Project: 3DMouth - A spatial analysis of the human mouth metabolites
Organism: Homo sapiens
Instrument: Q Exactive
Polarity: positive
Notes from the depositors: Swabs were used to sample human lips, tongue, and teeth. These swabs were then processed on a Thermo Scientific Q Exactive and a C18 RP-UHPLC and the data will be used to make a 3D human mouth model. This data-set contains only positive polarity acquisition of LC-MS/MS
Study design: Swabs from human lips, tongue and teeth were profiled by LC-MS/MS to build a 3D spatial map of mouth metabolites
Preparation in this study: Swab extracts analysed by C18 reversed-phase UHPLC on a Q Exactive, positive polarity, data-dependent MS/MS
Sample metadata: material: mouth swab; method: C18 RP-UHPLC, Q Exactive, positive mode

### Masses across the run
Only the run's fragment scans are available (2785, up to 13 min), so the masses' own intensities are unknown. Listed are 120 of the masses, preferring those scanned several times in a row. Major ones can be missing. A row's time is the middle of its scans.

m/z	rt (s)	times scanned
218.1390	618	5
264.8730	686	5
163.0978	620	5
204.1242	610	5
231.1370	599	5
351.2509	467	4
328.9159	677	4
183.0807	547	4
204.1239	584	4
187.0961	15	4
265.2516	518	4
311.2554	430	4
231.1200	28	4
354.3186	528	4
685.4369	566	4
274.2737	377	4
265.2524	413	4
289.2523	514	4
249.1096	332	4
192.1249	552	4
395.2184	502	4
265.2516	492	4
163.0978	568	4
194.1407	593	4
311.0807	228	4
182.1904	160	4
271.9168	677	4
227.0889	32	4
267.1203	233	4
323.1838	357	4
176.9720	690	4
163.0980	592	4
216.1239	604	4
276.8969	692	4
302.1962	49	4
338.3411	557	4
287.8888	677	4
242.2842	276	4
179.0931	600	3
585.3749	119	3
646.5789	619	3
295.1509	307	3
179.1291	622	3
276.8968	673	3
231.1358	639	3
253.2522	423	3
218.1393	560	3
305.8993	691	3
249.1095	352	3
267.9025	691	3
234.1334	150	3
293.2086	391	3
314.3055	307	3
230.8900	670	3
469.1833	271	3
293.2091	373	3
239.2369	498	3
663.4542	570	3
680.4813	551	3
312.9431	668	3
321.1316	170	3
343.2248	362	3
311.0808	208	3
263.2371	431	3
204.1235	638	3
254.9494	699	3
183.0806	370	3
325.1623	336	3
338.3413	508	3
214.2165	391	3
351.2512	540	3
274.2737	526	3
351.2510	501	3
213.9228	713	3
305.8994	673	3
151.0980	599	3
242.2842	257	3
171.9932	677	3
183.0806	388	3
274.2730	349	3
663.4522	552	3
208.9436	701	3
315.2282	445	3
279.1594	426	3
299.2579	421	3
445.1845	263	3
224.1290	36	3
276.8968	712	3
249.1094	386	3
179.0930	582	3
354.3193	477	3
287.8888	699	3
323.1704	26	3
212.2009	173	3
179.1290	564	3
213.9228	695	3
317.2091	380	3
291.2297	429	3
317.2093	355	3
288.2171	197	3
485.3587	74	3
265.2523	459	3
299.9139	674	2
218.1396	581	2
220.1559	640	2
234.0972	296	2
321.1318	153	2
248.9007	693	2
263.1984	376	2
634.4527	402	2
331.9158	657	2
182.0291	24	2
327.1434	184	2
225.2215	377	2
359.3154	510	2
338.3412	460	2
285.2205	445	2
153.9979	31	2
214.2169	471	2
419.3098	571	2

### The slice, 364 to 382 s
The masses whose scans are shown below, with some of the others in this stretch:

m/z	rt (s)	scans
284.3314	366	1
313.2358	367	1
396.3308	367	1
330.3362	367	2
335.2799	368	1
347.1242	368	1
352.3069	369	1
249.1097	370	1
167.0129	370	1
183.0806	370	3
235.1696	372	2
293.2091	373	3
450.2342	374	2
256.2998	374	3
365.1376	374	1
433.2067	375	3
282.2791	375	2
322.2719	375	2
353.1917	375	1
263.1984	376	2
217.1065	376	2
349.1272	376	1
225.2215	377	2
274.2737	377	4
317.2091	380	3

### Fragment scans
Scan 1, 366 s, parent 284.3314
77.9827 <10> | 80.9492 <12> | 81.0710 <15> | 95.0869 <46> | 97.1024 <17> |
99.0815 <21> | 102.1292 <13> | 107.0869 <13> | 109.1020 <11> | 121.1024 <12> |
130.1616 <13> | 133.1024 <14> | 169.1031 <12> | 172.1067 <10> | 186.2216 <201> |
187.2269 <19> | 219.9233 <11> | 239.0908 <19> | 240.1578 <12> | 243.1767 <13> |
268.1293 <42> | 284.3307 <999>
Ion formula C19H42N+; adduct and structure open. Estimated probability 0.97. Class: Organonitrogen compounds.
Peak assignments: 284.3307: precursor | 186.2216: C12H28N+ (C7H14 lost) | 102.1292: C6H16N+ | 97.1024: C7H13+

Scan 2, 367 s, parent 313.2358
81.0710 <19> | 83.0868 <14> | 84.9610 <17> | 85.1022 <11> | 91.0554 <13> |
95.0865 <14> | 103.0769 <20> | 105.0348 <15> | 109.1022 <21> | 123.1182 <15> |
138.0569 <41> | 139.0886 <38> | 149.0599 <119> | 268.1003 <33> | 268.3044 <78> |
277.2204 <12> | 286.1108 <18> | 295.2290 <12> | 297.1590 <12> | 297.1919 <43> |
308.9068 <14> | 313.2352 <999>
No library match. Formula: undetermined. Small ions: 109.1022 C8H13+, 103.0769 C5H11O2+, 95.0865 C7H11+, 91.0554 C7H7+, 85.1022 C6H13+, 83.0868 C6H11+, 81.0710 C6H9+.

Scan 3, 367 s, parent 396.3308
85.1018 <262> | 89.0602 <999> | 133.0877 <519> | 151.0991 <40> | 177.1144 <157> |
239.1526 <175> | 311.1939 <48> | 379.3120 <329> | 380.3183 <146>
[M+NH4]+ of C20H42O6; a weak lead is 2-[2-[2-[2-(2-decoxyethoxy)ethoxy]ethoxy]ethoxy]ethanol, CCCCCCCCCCOCCOCCOCCOCCOCCO or something close to it. Estimated probability 0.55. Class: Organooxygen compounds.
Peak assignments: 133.0877: C6H13O3+ | 89.0602: C4H9O2+ | 85.1018: C6H13+

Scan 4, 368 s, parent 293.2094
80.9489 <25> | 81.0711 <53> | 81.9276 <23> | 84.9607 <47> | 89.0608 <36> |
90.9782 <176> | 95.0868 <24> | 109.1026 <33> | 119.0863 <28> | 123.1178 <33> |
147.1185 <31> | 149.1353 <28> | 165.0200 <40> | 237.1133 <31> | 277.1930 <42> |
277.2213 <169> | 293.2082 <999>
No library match. Formula: undetermined. Small ions: 123.1178 C9H15+, 109.1026 C8H13+, 95.0868 C7H11+, 89.0608 C4H9O2+, 81.0711 C6H9+. Commonly read as 89.0608 (polyethylene glycol unit), though other structures fit.

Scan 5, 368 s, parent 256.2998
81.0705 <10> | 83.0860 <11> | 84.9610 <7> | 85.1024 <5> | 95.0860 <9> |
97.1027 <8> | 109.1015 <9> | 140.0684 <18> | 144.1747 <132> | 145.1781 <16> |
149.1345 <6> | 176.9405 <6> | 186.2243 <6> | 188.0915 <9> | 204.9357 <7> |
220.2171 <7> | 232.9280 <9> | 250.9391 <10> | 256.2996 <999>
Ion formula C17H38N+; adduct and structure open. Estimated probability 1.00.
Peak assignments: 256.2996: precursor | 144.1747: C9H22N+ | 97.1027: C7H13+ | 85.1024: C6H13+ | 83.0860: C6H11+

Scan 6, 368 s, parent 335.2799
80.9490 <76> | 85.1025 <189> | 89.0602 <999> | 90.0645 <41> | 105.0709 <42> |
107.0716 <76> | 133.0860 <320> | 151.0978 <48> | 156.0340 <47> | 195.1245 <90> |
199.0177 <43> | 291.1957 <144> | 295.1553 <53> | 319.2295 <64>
Likely formula C18H38O5 ([M+H]+, ion C18H39O5+). Estimated probability 0.96. Class: Organooxygen compounds.
Ranked candidates for C18H38O5 [M+H]+: 2-[2-[2-(2-decoxyethoxy)ethoxy]ethoxy]ethanol, CCCCCCCCCCOCCOCCOCCOCCO: 0.41 | 2-[2-[2-[2-(8-methylnonoxy)ethoxy]ethoxy]ethoxy]ethanol, CC(C)CCCCCCCOCCOCCOCCOCCO: 0.04 | 2-[2-[2-[2-(3-methylnonoxy)ethoxy]ethoxy]ethoxy]ethanol, CCCCCCC(C)CCOCCOCCOCCOCCO: 0.03 | other: 0.52
Peak assignments: 195.1245: C8H19O5+ | 151.0978: C6H15O4+ | 107.0716: C4H11O3+ | 105.0709: C8H9+ | 85.1025: C6H13+

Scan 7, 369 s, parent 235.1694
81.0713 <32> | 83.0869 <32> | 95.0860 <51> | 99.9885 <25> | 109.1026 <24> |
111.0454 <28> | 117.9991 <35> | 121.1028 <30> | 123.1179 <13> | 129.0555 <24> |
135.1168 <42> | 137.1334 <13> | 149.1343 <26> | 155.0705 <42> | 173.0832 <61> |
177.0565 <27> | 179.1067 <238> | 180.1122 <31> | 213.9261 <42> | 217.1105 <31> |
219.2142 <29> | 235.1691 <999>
Likely formula C15H22O2 ([M+H]+, ion C15H23O2+). Estimated probability 0.78.
Peak assignments: 235.1691: precursor | 179.1067: C11H15O2+ (C4H8 lost) | 149.1343: C11H17+ (C4H6O2 lost) | 137.1334: C10H17+ (C5H6O2 lost) | 135.1168: C10H15+ | 123.1179: C9H15+ | 121.1028: C9H13+ | 111.0454: C6H7O2+ | 109.1026: C8H13+ | 95.0860: C7H11+ | 83.0869: C6H11+ | 81.0713: C6H9+

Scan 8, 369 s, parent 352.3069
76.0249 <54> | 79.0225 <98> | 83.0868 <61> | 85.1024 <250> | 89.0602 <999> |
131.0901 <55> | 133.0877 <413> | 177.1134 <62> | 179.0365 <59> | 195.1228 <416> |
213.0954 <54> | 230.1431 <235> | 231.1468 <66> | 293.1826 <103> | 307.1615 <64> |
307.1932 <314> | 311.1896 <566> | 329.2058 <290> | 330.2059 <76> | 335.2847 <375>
Elutes with scan 6, and together they fit one molecule, C18H38O5, as [M+H]+ there and [M+NH4]+ here. So this ion is probably C18H42NO5+.
Peak assignments: 195.1228: C8H19O5+ | 85.1024: C6H13+ | 83.0868: C6H11+

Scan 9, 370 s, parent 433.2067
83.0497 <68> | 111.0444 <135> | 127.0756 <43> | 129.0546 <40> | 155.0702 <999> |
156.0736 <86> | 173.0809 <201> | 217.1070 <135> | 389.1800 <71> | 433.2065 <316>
[M+H]+ of C20H32O10; best candidate, uncertain: 1,4,7,14,17,20-hexaoxacyclohexacosane-8,13,21,26-tetrone, O=C1CCCCC(=O)OCCOCCOC(=O)CCCCC(=O)OCCOCCO1. Estimated probability 0.67.
Ranked candidates for C20H32O10 [M+H]+: 1,4,7,14,17,20-hexaoxacyclohexacosane-8,13,21,26-tetrone, O=C1CCCCC(=O)OCCOCCOC(=O)CCCCC(=O)OCCOCCO1: 0.67 | other: 0.33
Peak assignments: 433.2065: precursor | 389.1800: C18H29O9+ (C2H4O lost) | 217.1070: C10H17O5+ | 173.0809: C8H13O4+ | 155.0702: C8H11O3+ | 129.0546: C6H9O3+ | 127.0756: C7H11O2+ | 111.0444: C6H7O2+ | 83.0497: C5H7O+

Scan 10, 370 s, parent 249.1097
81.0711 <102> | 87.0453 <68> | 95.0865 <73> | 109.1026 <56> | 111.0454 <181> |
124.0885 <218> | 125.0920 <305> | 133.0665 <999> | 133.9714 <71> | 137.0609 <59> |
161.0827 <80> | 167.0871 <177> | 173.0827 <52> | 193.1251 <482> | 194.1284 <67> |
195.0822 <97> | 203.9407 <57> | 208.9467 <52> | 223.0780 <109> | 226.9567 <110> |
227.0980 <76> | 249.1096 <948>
Tentative composition C12H18NaO4+. Estimated probability 0.51.
Peak assignments: 249.1096: precursor | 173.0827: C8H13O4+ (C4H5Na lost) | 161.0827: C7H13O4+ (C5H5Na lost) | 137.0609: C8H9O2+ | 133.0665: C9H9O+ | 111.0454: C6H7O2+ | 109.1026: C8H13+ | 95.0865: C7H11+ | 87.0453: C4H7O2+ | 81.0711: C6H9+

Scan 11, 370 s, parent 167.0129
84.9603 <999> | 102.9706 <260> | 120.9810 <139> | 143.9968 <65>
Likely inorganic or metal-containing ion. Estimated probability 0.80.

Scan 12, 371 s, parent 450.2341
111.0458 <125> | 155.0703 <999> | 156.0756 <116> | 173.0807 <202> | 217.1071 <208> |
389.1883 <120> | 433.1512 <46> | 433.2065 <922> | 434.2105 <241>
[M+NH4]+ of C20H32O10, probably 1,4,7,14,17,20-hexaoxacyclohexacosane-8,13,21,26-tetrone, O=C1CCCCC(=O)OCCOCCOC(=O)CCCCC(=O)OCCOCCO1. Estimated probability 0.73. Class: Carboxylic acids and derivatives.
Ranked candidates for C20H32O10 [M+NH4]+: 1,4,7,14,17,20-hexaoxacyclohexacosane-8,13,21,26-tetrone, O=C1CCCCC(=O)OCCOCCOC(=O)CCCCC(=O)OCCOCCO1: 0.73 | other: 0.27
Peak assignments: 433.2065: C20H33O10+ (NH3 lost) | 217.1071: C10H17O5+ | 173.0807: C8H13O4+ | 155.0703: C8H11O3+ | 111.0458: C6H7O2+

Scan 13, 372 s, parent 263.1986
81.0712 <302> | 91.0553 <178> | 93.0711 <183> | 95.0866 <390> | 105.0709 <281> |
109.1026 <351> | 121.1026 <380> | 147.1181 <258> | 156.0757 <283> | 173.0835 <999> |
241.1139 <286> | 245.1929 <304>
Tentative composition C17H27O2+. A better scan would help confirm this. Estimated probability 0.57.
Peak assignments: 245.1929: C17H25O+ (H2O lost) | 147.1181: C11H15+ | 121.1026: C9H13+ | 109.1026: C8H13+ | 105.0709: C8H9+ | 95.0866: C7H11+ | 93.0711: C7H9+ | 91.0553: C7H7+ | 81.0712: C6H9+

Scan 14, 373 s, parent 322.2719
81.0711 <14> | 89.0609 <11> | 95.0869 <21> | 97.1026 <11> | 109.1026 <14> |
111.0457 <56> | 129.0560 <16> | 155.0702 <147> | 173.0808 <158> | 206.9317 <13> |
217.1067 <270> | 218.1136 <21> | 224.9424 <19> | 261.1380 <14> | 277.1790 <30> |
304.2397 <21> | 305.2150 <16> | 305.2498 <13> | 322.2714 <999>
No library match. Formula: undetermined. Small ions: 111.0457 C6H7O2+, 109.1026 C8H13+, 95.0869 C7H11+, 81.0711 C6H9+.

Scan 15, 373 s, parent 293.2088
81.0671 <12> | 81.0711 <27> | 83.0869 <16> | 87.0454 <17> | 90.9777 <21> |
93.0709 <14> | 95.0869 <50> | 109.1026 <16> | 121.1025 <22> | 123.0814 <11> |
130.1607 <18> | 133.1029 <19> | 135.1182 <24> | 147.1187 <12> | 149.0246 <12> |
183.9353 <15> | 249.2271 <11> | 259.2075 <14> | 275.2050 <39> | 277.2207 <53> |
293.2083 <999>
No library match. Formula: undetermined. Small ions: 130.1607 C8H20N+, 109.1026 C8H13+, 95.0869 C7H11+, 93.0709 C7H9+, 87.0454 C4H7O2+, 83.0869 C6H11+, 81.0711 C6H9+.

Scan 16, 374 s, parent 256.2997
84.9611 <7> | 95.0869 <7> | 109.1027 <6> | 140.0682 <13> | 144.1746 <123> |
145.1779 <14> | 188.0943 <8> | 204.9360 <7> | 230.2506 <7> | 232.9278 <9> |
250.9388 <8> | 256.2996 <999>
Ion formula C17H38N+; adduct and structure open. Estimated probability 0.98. Class: Organonitrogen compounds. A better scan would help confirm this.
Peak assignments: 256.2996: precursor | 144.1746: C9H22N+

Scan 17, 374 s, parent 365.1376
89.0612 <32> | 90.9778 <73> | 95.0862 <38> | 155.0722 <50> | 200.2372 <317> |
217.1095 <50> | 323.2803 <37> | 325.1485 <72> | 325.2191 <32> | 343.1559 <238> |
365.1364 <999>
Ion formula C20H22NaO5+; adduct and structure open. This ion alone may not settle the call.

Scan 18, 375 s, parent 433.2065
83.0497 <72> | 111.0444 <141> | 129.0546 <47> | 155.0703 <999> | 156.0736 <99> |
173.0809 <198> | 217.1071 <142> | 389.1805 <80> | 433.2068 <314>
[M+H]+ of C20H32O10; best candidate, uncertain: 1,4,7,14,17,20-hexaoxacyclohexacosane-8,13,21,26-tetrone, O=C1CCCCC(=O)OCCOCCOC(=O)CCCCC(=O)OCCOCCO1. Estimated probability 0.67. Class: Carboxylic acids and derivatives.
Ranked candidates for C20H32O10 [M+H]+: 1,4,7,14,17,20-hexaoxacyclohexacosane-8,13,21,26-tetrone, O=C1CCCCC(=O)OCCOCCOC(=O)CCCCC(=O)OCCOCCO1: 0.67 | other: 0.33
Peak assignments: 433.2068: precursor | 389.1805: C18H29O9+ (C2H4O lost) | 217.1071: C10H17O5+ | 173.0809: C8H13O4+ | 155.0703: C8H11O3+ | 129.0546: C6H9O3+ | 111.0444: C6H7O2+ | 83.0497: C5H7O+

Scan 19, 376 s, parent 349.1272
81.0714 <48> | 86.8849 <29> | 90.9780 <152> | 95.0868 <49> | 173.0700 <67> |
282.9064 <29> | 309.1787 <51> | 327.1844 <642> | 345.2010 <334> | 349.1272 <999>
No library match. Formula: undetermined. Small ions: 95.0868 C7H11+, 81.0714 C6H9+.

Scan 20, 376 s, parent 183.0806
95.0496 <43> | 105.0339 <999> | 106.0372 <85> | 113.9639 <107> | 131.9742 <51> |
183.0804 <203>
Best structure, with high confidence: Benzophenone, O=C(c1ccccc1)c1ccccc1 (C13H10O, [M+H]+). Estimated probability 0.95. Class: Benzene and substituted derivatives.
Ranked candidates for C13H10O [M+H]+: Benzophenone, O=C(c1ccccc1)c1ccccc1: 0.95 | other: 0.05
Peak assignments: 183.0804: precursor | 105.0339: C7H5O+ benzoyl | 95.0496: C6H7O+ (C7H4 lost)

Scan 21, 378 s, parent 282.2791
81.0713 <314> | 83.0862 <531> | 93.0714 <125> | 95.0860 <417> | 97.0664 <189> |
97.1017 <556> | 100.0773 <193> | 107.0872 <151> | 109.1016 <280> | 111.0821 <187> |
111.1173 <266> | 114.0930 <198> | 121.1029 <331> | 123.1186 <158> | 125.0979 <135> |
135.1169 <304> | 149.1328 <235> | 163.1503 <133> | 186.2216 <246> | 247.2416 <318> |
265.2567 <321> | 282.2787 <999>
A weak lead: FA 18:1 amide, C18H35NO, [M+H]+. Estimated probability 0.52.
Peak assignments: 282.2787: precursor | 247.2416: C18H31+ (H2O + NH3 lost) | 186.2216: C12H28N+ (C6H8O lost) | 149.1328: C11H17+ | 135.1169: C10H15+ | 123.1186: C9H15+ | 121.1029: C9H13+ | 114.0930: C6H12NO+ | 111.1173: C8H15+ | 111.0821: C7H11O+ | 109.1016: C8H13+ | 107.0872: C8H11+ | 100.0773: C5H10NO+ | 97.1017: C7H13+ | 97.0664: C6H9O+ | 95.0860: C7H11+ | 93.0714: C7H9+ | 83.0862: C6H11+ | 81.0713: C6H9+

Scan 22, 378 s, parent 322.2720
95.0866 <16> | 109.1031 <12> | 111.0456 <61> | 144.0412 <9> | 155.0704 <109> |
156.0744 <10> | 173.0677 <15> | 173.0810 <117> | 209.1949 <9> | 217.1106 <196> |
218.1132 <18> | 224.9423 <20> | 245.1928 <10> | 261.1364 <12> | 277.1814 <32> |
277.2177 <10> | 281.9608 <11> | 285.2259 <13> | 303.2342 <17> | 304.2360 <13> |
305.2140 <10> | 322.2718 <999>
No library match. Formula: undetermined. Small ions: 111.0456 C6H7O2+, 95.0866 C7H11+.

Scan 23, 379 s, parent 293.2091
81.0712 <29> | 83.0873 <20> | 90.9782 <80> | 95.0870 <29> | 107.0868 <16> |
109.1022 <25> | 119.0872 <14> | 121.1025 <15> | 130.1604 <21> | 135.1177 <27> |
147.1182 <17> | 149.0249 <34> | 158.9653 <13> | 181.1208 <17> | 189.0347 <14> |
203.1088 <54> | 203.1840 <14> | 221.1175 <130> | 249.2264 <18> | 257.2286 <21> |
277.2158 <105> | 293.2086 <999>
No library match. Formula: undetermined. Small ions: 130.1604 C8H20N+, 109.1022 C8H13+, 95.0870 C7H11+, 81.0712 C6H9+.

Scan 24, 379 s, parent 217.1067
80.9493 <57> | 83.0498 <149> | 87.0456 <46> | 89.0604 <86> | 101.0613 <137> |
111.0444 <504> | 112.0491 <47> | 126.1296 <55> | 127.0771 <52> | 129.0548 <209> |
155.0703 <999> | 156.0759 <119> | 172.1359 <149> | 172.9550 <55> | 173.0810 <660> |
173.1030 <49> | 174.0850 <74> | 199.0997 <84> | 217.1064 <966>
[M+H]+ of C10H16O5; best candidate, uncertain: Lactone G (AA-DEG), O=C1CCCCC(=O)OCCOCCO1. Estimated probability 0.62.
Ranked candidates for C10H16O5 [M+H]+: Lactone G (AA-DEG), O=C1CCCCC(=O)OCCOCCO1: 0.62 | other: 0.38
Peak assignments: 217.1064: precursor | 173.0810: C8H13O4+ (C2H4O lost) | 155.0703: C8H11O3+ (C2H6O2 lost) | 129.0548: C6H9O3+ (C4H8O2 lost) | 127.0771: C7H11O2+ (C3H6O3 lost) | 111.0444: C6H7O2+ | 101.0613: C5H9O2+ | 89.0604: C4H9O2+ | 87.0456: C4H7O2+ | 83.0498: C5H7O+

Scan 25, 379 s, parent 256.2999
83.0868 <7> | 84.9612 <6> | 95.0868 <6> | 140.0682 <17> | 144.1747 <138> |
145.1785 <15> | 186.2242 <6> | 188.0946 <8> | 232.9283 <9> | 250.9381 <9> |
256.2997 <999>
Ion formula C17H38N+; adduct and structure open. A better scan would help confirm this. Estimated probability 0.97.
Peak assignments: 256.2997: precursor | 144.1747: C9H22N+ | 83.0868: C6H11+

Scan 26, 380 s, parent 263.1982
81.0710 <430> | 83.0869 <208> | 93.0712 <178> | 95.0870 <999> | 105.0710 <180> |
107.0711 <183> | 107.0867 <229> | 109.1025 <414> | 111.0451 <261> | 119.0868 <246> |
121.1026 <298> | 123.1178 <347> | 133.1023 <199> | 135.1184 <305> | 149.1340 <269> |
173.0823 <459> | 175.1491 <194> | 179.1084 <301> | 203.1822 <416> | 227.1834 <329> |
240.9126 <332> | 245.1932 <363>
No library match. Formula: undetermined. Small ions: 123.1178 C9H15+, 109.1025 C8H13+, 107.0711 C4H11O3+, 95.0870 C7H11+, 83.0869 C6H11+, 81.0710 C6H9+.

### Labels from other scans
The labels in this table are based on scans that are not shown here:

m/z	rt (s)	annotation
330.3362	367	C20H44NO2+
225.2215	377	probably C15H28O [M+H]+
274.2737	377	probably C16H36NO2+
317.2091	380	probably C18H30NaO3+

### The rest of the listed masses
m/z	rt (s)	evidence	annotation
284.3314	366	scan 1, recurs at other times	C19H42N+ (perhaps background, or a peak's tail)
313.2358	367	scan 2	unknown
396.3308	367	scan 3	tentatively 2-[2-[2-[2-(2-decoxyethoxy)ethoxy]ethoxy]ethoxy]ethanol or an isomer, C20H42O6 [M+NH4]+, usually a lab contaminant
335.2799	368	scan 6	probably C18H38O5 [M+H]+
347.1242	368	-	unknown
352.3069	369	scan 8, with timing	probably [M+NH4]+ of the molecule that gives 335.2799 (C18H38O5)
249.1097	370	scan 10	tentatively C12H18NaO4+
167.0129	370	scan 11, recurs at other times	probably an inorganic or metal-containing ion (perhaps background, or a peak's tail)
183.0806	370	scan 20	Benzophenone, C13H10O [M+H]+, usually a lab contaminant
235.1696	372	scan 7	probably C15H22O2 [M+H]+
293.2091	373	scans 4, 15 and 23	unknown
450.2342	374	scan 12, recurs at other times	likely 1,4,7,14,17,20-hexaoxacyclohexacosane-8,13,21,26-tetrone, C20H32O10 [M+NH4]+, usually a lab contaminant (perhaps background, or a peak's tail)
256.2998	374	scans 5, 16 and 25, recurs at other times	C17H38N+ (perhaps background, or a peak's tail)
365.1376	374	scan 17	probably C20H22NaO5+
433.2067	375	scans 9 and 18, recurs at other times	tentatively 1,4,7,14,17,20-hexaoxacyclohexacosane-8,13,21,26-tetrone, C20H32O10 [M+H]+, usually a lab contaminant (perhaps background, or a peak's tail)
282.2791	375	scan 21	tentatively FA 18:1 amide, C18H35NO [M+H]+, usually a lab contaminant
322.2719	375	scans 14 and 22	unknown
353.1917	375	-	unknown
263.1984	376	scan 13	tentatively C17H27O2+
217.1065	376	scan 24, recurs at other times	tentatively Lactone G (AA-DEG), C10H16O5 [M+H]+, usually a lab contaminant (perhaps background, or a peak's tail)
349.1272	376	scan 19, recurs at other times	unknown (perhaps background, or a peak's tail)

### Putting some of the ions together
- At 368 s, 2 masses probably come from one molecule, C18H38O5: 335.2799 [M+H]+ and 352.3069 [M+NH4]+.